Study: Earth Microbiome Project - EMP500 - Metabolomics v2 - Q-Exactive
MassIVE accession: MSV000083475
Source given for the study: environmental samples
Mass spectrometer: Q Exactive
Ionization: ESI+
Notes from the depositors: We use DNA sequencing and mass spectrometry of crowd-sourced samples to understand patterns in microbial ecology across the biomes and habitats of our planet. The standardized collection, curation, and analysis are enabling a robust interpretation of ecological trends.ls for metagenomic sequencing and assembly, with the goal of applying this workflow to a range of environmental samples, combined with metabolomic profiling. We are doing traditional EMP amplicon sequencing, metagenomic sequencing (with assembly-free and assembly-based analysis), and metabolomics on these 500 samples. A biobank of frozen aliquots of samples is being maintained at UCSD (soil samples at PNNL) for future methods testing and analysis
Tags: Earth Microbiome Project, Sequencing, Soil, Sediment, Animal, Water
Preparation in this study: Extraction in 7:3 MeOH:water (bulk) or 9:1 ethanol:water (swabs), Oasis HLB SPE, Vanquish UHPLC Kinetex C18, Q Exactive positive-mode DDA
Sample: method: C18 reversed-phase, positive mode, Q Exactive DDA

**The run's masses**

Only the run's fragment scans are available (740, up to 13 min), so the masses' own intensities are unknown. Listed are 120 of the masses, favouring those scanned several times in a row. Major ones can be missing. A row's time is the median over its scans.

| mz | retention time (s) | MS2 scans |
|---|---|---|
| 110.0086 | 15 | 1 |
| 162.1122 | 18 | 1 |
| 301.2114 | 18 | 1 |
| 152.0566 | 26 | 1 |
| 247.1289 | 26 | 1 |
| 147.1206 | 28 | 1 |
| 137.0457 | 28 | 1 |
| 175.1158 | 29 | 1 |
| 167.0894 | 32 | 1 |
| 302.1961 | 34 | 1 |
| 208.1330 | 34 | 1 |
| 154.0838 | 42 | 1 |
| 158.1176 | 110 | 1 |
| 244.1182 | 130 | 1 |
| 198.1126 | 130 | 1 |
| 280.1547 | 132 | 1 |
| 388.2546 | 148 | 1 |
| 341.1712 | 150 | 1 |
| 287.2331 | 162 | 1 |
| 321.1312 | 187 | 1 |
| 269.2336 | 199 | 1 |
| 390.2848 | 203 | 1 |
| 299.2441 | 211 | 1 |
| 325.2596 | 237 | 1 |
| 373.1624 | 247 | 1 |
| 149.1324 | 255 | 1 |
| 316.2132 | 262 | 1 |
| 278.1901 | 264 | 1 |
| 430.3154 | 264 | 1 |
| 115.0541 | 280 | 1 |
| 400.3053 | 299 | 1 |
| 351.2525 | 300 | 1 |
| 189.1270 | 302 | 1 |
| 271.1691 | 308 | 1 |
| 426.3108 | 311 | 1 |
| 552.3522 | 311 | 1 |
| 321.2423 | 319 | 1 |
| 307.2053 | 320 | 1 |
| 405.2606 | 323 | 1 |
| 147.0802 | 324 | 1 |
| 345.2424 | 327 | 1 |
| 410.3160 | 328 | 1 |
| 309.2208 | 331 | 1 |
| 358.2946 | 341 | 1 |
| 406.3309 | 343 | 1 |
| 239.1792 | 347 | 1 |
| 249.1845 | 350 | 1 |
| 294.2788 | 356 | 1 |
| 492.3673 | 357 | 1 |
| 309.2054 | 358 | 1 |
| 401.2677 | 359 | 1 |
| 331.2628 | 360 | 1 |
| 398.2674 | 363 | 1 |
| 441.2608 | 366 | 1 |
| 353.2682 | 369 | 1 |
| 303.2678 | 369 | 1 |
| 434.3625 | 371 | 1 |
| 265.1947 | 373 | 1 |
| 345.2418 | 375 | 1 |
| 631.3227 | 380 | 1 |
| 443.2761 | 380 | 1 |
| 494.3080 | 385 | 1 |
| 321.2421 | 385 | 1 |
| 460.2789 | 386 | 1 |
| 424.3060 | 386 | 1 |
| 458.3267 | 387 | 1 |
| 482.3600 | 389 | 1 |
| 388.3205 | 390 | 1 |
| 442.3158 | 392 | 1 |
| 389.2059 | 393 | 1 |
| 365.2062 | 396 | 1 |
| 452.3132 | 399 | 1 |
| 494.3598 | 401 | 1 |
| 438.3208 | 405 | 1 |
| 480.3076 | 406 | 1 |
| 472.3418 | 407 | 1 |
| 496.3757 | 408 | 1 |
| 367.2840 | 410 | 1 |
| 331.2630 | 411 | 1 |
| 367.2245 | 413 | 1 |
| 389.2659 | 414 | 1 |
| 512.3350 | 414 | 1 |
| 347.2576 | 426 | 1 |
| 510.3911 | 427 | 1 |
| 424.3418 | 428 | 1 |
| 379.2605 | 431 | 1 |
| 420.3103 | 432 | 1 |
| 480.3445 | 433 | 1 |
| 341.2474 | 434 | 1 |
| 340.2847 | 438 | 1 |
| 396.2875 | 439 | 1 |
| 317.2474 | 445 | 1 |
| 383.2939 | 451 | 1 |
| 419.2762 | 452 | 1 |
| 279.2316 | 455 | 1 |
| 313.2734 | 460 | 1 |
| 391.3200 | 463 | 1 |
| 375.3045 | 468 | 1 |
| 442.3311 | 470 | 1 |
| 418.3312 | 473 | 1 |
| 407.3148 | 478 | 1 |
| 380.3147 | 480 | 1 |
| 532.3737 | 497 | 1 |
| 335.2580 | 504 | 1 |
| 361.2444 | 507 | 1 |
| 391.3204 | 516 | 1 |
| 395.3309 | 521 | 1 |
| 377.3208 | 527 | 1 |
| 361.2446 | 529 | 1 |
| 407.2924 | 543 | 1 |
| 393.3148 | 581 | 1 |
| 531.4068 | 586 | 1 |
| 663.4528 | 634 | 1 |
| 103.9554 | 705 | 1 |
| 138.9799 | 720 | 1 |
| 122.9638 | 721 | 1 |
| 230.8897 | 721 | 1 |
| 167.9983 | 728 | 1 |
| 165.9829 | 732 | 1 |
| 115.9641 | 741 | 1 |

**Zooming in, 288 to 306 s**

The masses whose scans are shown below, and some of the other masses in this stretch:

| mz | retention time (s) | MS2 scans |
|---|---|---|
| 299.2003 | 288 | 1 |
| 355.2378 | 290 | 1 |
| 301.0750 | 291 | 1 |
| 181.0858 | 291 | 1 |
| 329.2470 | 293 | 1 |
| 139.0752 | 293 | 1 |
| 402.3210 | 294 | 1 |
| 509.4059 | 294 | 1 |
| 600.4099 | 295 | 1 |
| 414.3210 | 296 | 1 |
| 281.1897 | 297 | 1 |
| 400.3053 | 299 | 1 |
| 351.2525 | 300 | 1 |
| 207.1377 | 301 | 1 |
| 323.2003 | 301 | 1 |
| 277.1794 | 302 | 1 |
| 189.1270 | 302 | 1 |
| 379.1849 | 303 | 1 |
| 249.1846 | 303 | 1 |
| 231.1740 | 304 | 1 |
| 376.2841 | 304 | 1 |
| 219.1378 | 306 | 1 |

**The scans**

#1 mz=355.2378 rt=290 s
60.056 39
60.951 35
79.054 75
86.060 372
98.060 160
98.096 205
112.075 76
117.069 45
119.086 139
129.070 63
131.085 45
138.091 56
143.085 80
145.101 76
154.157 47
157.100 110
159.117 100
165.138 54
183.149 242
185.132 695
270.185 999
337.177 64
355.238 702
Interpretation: Best ion formula, uncertain: C22H31N2O2+.
Peaks:
  79.054 C6H7+
  86.060 C4H8NO+
  98.060 C5H8NO+
  98.096 C6H12N+
  112.075 C6H10NO+
  117.069 C9H9+
  119.086 C9H11+
  129.070 C10H9+
  131.085 C10H11+
  138.091 C8H12NO+
  143.085 C11H11+
  145.101 C11H13+
  157.100 C12H13+
  159.117 C12H15+
  165.138 C10H17N2+
  183.149 C10H19N2O+
  185.132 C14H17+
  270.185 C18H24NO+ loss of C4H7NO
  355.238 C22H31N2O2+ (precursor)

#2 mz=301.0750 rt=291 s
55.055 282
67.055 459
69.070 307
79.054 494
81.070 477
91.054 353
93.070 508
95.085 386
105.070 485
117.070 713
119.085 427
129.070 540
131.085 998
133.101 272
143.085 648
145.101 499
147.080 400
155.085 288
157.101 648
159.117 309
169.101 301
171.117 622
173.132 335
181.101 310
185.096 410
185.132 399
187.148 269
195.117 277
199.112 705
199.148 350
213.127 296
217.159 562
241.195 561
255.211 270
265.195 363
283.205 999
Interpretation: Best ion formula, uncertain: C18H15NaOP+. Another ion of the same compound would help confirm this.

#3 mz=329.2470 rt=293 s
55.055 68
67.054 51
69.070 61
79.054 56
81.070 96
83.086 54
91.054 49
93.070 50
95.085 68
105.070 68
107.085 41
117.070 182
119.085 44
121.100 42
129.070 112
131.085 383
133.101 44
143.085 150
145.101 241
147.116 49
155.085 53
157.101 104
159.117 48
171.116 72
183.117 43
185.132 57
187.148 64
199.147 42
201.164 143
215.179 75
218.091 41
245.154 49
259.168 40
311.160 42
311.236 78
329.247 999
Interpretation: Likely the lipid FA 22:5;O (C22H34O3, [M+H-H2O]+).
Peaks:
  55.055 C4H7+
  67.054 C5H7+
  69.070 C5H9+
  79.054 C6H7+
  81.070 C6H9+
  83.086 C6H11+
  91.054 C7H7+
  93.070 C7H9+
  95.085 C7H11+
  105.070 C8H9+
  107.085 C8H11+
  117.070 C9H9+
  119.085 C9H11+
  121.100 C9H13+
  129.070 C10H9+
  131.085 C10H11+
  133.101 C10H13+
  143.085 C11H11+
  145.101 C11H13+
  147.116 C11H15+
  155.085 C12H11+
  157.101 C12H13+
  159.117 C12H15+
  171.116 C13H15+
  183.117 C14H15+
  185.132 C14H17+
  187.148 C14H19+
  199.147 C15H19+
  201.164 C15H21+
  215.179 C16H23+
  245.154 C16H21O2+ loss of C6H12
  259.168 C17H23O2+ loss of C5H10
  311.236 C22H31O+ loss of H2O
  329.247 C22H33O2+ (precursor)

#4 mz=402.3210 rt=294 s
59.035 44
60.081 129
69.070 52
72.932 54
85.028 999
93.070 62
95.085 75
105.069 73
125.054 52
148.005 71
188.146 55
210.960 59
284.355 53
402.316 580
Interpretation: [M+H]+ of CAR 15:0;O, C22H43NO5 (rule-based lipid annotation).
Peaks:
  60.081 C3H10N+
  69.070 C5H9+
  85.028 C4H5O2+
  93.070 C7H9+
  95.085 C7H11+
  105.069 C8H9+

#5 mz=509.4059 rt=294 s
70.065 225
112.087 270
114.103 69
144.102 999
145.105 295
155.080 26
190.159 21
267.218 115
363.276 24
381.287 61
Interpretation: Ranked ion formulas (unconfirmed): C28H53N4O4+, score 0.61. Top candidate: [M+H]+ of C28H52N4O4. Under C28H53N4O4+: assigned product ions: 267.218 C14H27N4O+, 144.102 C7H14NO2+, 114.103 C5H12N3+, 112.087 C5H10N3+, 70.065 C4H8N+.

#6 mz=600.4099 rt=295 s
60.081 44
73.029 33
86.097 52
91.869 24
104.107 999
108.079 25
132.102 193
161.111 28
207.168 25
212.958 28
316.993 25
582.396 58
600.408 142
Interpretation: C32H58NO9+ fits the precursor's mass; [M+H]+ of C32H57NO9. Structure not assigned.
Peaks:
  60.081 C3H10N+
  86.097 C5H12N+
  104.107 C5H14NO+
  132.102 C6H14NO2+
  600.408 C32H58NO9+ (precursor)

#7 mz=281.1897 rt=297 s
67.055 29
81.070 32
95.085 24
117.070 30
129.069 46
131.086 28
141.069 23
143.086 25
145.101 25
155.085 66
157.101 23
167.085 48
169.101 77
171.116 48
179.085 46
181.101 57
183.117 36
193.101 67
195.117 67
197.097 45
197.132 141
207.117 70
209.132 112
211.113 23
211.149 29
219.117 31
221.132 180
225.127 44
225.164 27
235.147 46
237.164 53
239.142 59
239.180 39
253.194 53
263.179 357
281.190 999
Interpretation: Composition C20H25O+; not identified further.
Peaks:
  67.055 C5H7+
  81.070 C6H9+
  95.085 C7H11+
  117.070 C9H9+
  129.069 C10H9+
  131.086 C10H11+
  141.069 C11H9+
  143.086 C11H11+
  145.101 C11H13+
  155.085 C12H11+
  157.101 C12H13+
  167.085 C13H11+
  169.101 C13H13+
  171.116 C13H15+
  179.085 C14H11+
  181.101 C14H13+
  183.117 C14H15+ loss of C6H10O
  193.101 C15H13+ loss of C5H12O
  195.117 C15H15+ loss of C5H10O
  197.097 C14H13O+ loss of C6H12
  197.132 C15H17+ loss of C5H8O
  207.117 C16H15+ loss of C4H10O
  209.132 C16H17+ loss of C4H8O
  211.149 C16H19+ loss of C4H6O
  219.117 C17H15+
  221.132 C17H17+ loss of C3H8O
  225.127 C16H17O+ loss of C4H8
  225.164 C17H21+ loss of C3H4O
  237.164 C18H21+ loss of C2H4O
  239.142 C17H19O+ loss of C3H6
  239.180 C18H23+ loss of C2H2O
  253.194 C19H25+ loss of CO
  263.179 C20H23+ loss of H2O
  281.190 C20H25O+ (precursor)

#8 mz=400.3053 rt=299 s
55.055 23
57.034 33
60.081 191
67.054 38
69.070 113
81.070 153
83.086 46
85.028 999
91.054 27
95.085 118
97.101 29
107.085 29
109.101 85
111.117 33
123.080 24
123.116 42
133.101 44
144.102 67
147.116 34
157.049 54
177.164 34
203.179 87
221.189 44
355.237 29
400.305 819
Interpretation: CAR 15:1;O, C22H41NO5, [M+H]+; acylcarnitine by its class-specific fragments.
Peaks:
  60.081 C3H10N+
  69.070 C5H9+
  81.070 C6H9+
  83.086 C6H11+
  85.028 C4H5O2+
  95.085 C7H11+
  109.101 C8H13+
  123.116 C9H15+
  133.101 C10H13+
  144.102 C7H14NO2+
  157.049 C7H9O4+
  203.179 C15H23+
  221.189 C15H25O+
  400.305 C22H42NO5+ (precursor)

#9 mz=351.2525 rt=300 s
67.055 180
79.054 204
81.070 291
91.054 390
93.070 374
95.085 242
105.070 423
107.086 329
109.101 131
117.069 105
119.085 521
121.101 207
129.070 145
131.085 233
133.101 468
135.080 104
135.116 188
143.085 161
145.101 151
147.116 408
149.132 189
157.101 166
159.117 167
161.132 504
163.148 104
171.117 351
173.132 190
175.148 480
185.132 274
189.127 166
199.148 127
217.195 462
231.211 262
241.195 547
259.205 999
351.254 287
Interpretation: Likely the lipid MG 18:4 (C21H34O4, [M+H]+).
Peaks:
  67.055 C5H7+
  79.054 C6H7+
  81.070 C6H9+
  91.054 C7H7+
  93.070 C7H9+
  95.085 C7H11+
  105.070 C8H9+
  107.086 C8H11+
  109.101 C8H13+
  117.069 C9H9+
  119.085 C9H11+
  121.101 C9H13+
  129.070 C10H9+
  131.085 C10H11+
  133.101 C10H13+
  135.080 C9H11O+
  135.116 C10H15+
  143.085 C11H11+
  145.101 C11H13+
  147.116 C11H15+
  149.132 C11H17+
  157.101 C12H13+
  159.117 C12H15+
  161.132 C12H17+
  163.148 C12H19+
  171.117 C13H15+
  173.132 C13H17+
  175.148 C13H19+
  185.132 C14H17+
  189.127 C13H17O+
  217.195 C16H25+
  231.211 C17H27+
  241.195 C18H25+
  259.205 C18H27O+ loss of C3H8O3
  351.254 C21H35O4+ (precursor)

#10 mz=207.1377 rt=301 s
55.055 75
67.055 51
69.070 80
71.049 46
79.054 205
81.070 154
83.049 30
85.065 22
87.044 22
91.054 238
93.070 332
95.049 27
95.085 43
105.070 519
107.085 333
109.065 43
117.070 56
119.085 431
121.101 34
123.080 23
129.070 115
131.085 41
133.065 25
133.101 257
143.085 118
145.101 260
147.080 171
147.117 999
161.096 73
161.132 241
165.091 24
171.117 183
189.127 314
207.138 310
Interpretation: Composition C13H19O2+; not identified further.
Peaks:
  55.055 C4H7+
  67.055 C5H7+
  69.070 C5H9+
  71.049 C4H7O+
  79.054 C6H7+
  81.070 C6H9+
  91.054 C7H7+
  93.070 C7H9+
  95.085 C7H11+
  105.070 C8H9+
  107.085 C8H11+
  109.065 C7H9O+ loss of C6H10O
  117.070 C9H9+ loss of C4H10O2
  119.085 C9H11+ loss of C4H8O2
  129.070 C10H9+
  131.085 C10H11+ loss of C3H8O2
  133.101 C10H13+ loss of C3H6O2
  143.085 C11H11+
  145.101 C11H13+ loss of C2H6O2
  147.080 C10H11O+ loss of C3H8O
  147.117 C11H15+ loss of C2H4O2
  161.096 C11H13O+ loss of C2H6O
  161.132 C12H17+ loss of CH2O2
  171.117 C13H15+ loss of 2 H2O
  189.127 C13H17O+ loss of H2O
  207.138 C13H19O2+ (precursor)

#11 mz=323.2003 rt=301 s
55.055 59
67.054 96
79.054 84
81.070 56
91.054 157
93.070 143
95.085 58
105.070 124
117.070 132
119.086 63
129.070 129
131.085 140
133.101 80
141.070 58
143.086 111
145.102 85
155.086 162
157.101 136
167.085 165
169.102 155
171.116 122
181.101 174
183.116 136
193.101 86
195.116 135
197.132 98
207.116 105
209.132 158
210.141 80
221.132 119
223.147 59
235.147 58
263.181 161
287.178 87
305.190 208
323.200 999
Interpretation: Composition C22H27O2+; not identified further.
Peaks:
  55.055 C4H7+
  67.054 C5H7+
  79.054 C6H7+
  81.070 C6H9+
  91.054 C7H7+
  93.070 C7H9+
  95.085 C7H11+
  105.070 C8H9+
  117.070 C9H9+
  119.086 C9H11+
  129.070 C10H9+
  131.085 C10H11+
  133.101 C10H13+
  141.070 C11H9+
  143.086 C11H11+
  145.102 C11H13+
  155.086 C12H11+
  157.101 C12H13+
  167.085 C13H11+
  169.102 C13H13+
  171.116 C13H15+
  181.101 C14H13+
  183.116 C14H15+
  193.101 C15H13+
  195.116 C15H15+
  197.132 C15H17+
  207.116 C16H15+
  209.132 C16H17+
  210.141 C16H18+•
  221.132 C17H17+
  235.147 C18H19+ loss of C4H8O2
  287.178 C22H23+ loss of 2 H2O
  305.190 C22H25O+ loss of H2O
  323.200 C22H27O2+ (precursor)

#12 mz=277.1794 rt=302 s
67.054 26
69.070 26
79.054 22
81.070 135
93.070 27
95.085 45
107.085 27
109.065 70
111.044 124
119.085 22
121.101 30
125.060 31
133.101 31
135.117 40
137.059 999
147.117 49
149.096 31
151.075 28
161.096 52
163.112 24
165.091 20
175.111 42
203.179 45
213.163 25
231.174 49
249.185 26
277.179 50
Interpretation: Composition C17H25O3+; not identified further.
Peaks:
  81.070 C6H9+
  95.085 C7H11+
  109.065 C7H9O+
  111.044 C6H7O2+
  137.059 C8H9O2+
  147.117 C11H15+
  161.096 C11H13O+
  175.111 C12H15O+
  203.179 C15H23+ loss of C2H2O3
  231.174 C16H23O+ loss of CH2O2
  277.179 C17H25O3+ (precursor)

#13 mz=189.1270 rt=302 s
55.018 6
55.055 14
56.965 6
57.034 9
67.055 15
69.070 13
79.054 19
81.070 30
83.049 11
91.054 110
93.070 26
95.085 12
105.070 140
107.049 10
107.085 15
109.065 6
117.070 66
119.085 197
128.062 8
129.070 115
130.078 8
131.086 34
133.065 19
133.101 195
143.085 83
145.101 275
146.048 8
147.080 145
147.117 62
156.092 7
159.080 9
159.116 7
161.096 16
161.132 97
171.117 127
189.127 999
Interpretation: Level 3: related to the [M+H-2H2O]+ ion of Dihydrojasmonic Acid, CCCCCC1C(=O)CCC1CC(=O)O, with +C (+12.0000 Da). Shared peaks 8, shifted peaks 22. That gives C13H17O+. The formula is firmer than the structure.
Peaks:
  55.018 C3H3O+
  55.055 C4H7+
  57.034 C3H5O+
  67.055 C5H7+
  69.070 C5H9+
  79.054 C6H7+
  81.070 C6H9+
  83.049 C5H7O+
  91.054 C7H7+ loss of C6H10O
  93.070 C7H9+ loss of C6H8O
  95.085 C7H11+ loss of C6H6O
  105.070 C8H9+ loss of C5H8O
  107.049 C7H7O+ loss of C6H10
  107.085 C8H11+ loss of C5H6O
  109.065 C7H9O+ loss of C6H8
  117.070 C9H9+ loss of C4H8O
  119.085 C9H11+ loss of C4H6O
  129.070 C10H9+ loss of C3H8O
  131.086 C10H11+ loss of C3H6O
  133.065 C9H9O+ loss of C4H8
  133.101 C10H13+ loss of C3H4O
  143.085 C11H11+ loss of C2H6O
  145.101 C11H13+ loss of C2H4O
  147.080 C10H11O+ loss of C3H6
  147.117 C11H15+ loss of C2H2O
  159.116 C12H15+ loss of CH2O
  161.096 C11H13O+ loss of C2H4
  161.132 C12H17+ loss of CO
  171.117 C13H15+ loss of H2O
  189.127 C13H17O+ (precursor)

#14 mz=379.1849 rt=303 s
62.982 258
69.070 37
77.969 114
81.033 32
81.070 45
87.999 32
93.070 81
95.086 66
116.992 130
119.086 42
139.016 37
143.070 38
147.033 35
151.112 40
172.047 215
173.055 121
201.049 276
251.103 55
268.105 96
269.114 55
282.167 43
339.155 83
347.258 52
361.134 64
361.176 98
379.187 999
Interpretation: Small ions: 173.055 C6H9N2O4+, 143.070 C7H11O3+, 119.086 C9H11+, 95.086 C7H11+, 93.070 C7H9+, 81.070 C6H9+.

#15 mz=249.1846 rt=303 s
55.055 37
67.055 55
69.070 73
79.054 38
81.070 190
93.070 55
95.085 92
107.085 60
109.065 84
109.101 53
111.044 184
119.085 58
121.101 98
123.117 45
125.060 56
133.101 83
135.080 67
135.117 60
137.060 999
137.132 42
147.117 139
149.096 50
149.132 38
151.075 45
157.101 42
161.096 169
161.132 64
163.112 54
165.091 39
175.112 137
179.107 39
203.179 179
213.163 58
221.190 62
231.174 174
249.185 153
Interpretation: Composition C16H25O2+; not identified further.
Peaks:
  67.055 C5H7+
  69.070 C5H9+
  81.070 C6H9+
  93.070 C7H9+
  95.085 C7H11+
  107.085 C8H11+
  109.065 C7H9O+
  109.101 C8H13+
  111.044 C6H7O2+
  119.085 C9H11+
  121.101 C9H13+
  123.117 C9H15+
  125.060 C7H9O2+
  133.101 C10H13+
  135.080 C9H11O+
  135.117 C10H15+
  137.060 C8H9O2+
  137.132 C10H17+
  147.117 C11H15+
  149.096 C10H13O+
  151.075 C9H11O2+ loss of C7H14
  161.096 C11H13O+ loss of C5H12O
  161.132 C12H17+ loss of C4H8O2
  163.112 C11H15O+ loss of C5H10O
  175.112 C12H15O+ loss of C4H10O
  203.179 C15H23+ loss of CH2O2
  213.163 C16H21+ loss of 2 H2O
  221.190 C15H25O+ loss of CO
  231.174 C16H23O+ loss of H2O
  249.185 C16H25O2+ (precursor)

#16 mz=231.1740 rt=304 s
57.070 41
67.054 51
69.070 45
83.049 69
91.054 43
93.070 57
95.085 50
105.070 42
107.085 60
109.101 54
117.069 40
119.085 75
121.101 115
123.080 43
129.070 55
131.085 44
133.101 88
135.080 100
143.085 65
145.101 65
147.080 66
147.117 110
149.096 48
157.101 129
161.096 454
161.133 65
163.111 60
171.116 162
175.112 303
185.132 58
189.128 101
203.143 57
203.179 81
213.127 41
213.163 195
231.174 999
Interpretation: Composition C16H23O+; not identified further.
Peaks:
  57.070 C4H9+
  67.054 C5H7+
  69.070 C5H9+
  83.049 C5H7O+
  91.054 C7H7+
  93.070 C7H9+
  95.085 C7H11+
  105.070 C8H9+
  107.085 C8H11+
  109.101 C8H13+
  117.069 C9H9+
  119.085 C9H11+
  121.101 C9H13+
  123.080 C8H11O+
  129.070 C10H9+
  131.085 C10H11+
  133.101 C10H13+ loss of C6H10O
  135.080 C9H11O+ loss of C7H12
  143.085 C11H11+ loss of C5H12O
  145.101 C11H13+ loss of C5H10O
  147.080 C10H11O+ loss of C6H12
  147.117 C11H15+ loss of C5H8O
  149.096 C10H13O+ loss of C6H10
  157.101 C12H13+ loss of C4H10O
  161.096 C11H13O+ loss of C5H10
  161.133 C12H17+ loss of C4H6O
  163.111 C11H15O+ loss of C5H8
  171.116 C13H15+ loss of C3H8O
  175.112 C12H15O+ loss of C4H8
  185.132 C14H17+ loss of C2H6O
  189.128 C13H17O+ loss of C3H6
  203.143 C14H19O+ loss of C2H4
  203.179 C15H23+ loss of CO
  213.163 C16H21+ loss of H2O
  231.174 C16H23O+ (precursor)

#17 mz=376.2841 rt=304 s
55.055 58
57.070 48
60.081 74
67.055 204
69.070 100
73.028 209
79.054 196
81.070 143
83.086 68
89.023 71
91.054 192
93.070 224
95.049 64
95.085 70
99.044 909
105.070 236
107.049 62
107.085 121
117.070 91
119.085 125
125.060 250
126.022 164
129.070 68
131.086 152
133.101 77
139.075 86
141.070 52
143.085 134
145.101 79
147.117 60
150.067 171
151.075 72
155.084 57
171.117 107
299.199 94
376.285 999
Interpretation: Best ion formula, uncertain: C23H38NO3+.
Peaks:
  55.055 C4H7+
  57.070 C4H9+
  60.081 C3H10N+
  67.055 C5H7+
  69.070 C5H9+
  73.028 C3H5O2+
  79.054 C6H7+
  81.070 C6H9+
  83.086 C6H11+
  89.023 C3H5O3+
  91.054 C7H7+
  93.070 C7H9+
  95.049 C6H7O+
  95.085 C7H11+
  99.044 C5H7O2+
  105.070 C8H9+
  107.049 C7H7O+
  107.085 C8H11+
  117.070 C9H9+
  119.085 C9H11+
  125.060 C7H9O2+
  129.070 C10H9+
  131.086 C10H11+
  133.101 C10H13+
  139.075 C8H11O2+
  141.070 C11H9+
  143.085 C11H11+
  145.101 C11H13+
  147.117 C11H15+
  150.067 C9H10O2+•
  151.075 C9H11O2+
  171.117 C13H15+
  376.285 C23H38NO3+ (precursor)

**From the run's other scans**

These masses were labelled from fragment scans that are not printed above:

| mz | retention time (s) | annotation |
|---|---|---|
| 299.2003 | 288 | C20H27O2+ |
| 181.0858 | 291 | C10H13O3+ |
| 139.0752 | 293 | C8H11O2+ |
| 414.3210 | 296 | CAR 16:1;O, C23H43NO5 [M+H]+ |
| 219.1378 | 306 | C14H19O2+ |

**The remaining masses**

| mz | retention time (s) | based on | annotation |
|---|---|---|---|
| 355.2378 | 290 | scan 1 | tentatively C22H31N2O2+ |
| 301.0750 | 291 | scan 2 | tentatively C18H15NaOP+ |
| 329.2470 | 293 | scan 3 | likely FA 22:5;O, C22H34O3 [M+H-H2O]+ |
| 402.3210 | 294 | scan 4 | CAR 15:0;O, C22H43NO5 [M+H]+ |
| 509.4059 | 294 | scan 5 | unassigned |
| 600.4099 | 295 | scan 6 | probably C32H57NO9 [M+H]+ |
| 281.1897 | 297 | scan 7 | C20H25O+ |
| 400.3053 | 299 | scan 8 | CAR 15:1;O, C22H41NO5 [M+H]+ |
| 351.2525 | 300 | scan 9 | likely MG 18:4, C21H34O4 [M+H]+ |
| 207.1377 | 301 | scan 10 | C13H19O2+ |
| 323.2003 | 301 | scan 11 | C22H27O2+ |
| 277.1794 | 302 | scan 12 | C17H25O3+ |
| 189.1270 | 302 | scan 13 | C13H17O+ |
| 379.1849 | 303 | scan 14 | unassigned |
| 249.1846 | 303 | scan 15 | C16H25O2+ |
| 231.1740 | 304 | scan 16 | C16H23O+ |
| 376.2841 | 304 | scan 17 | tentatively C23H38NO3+ |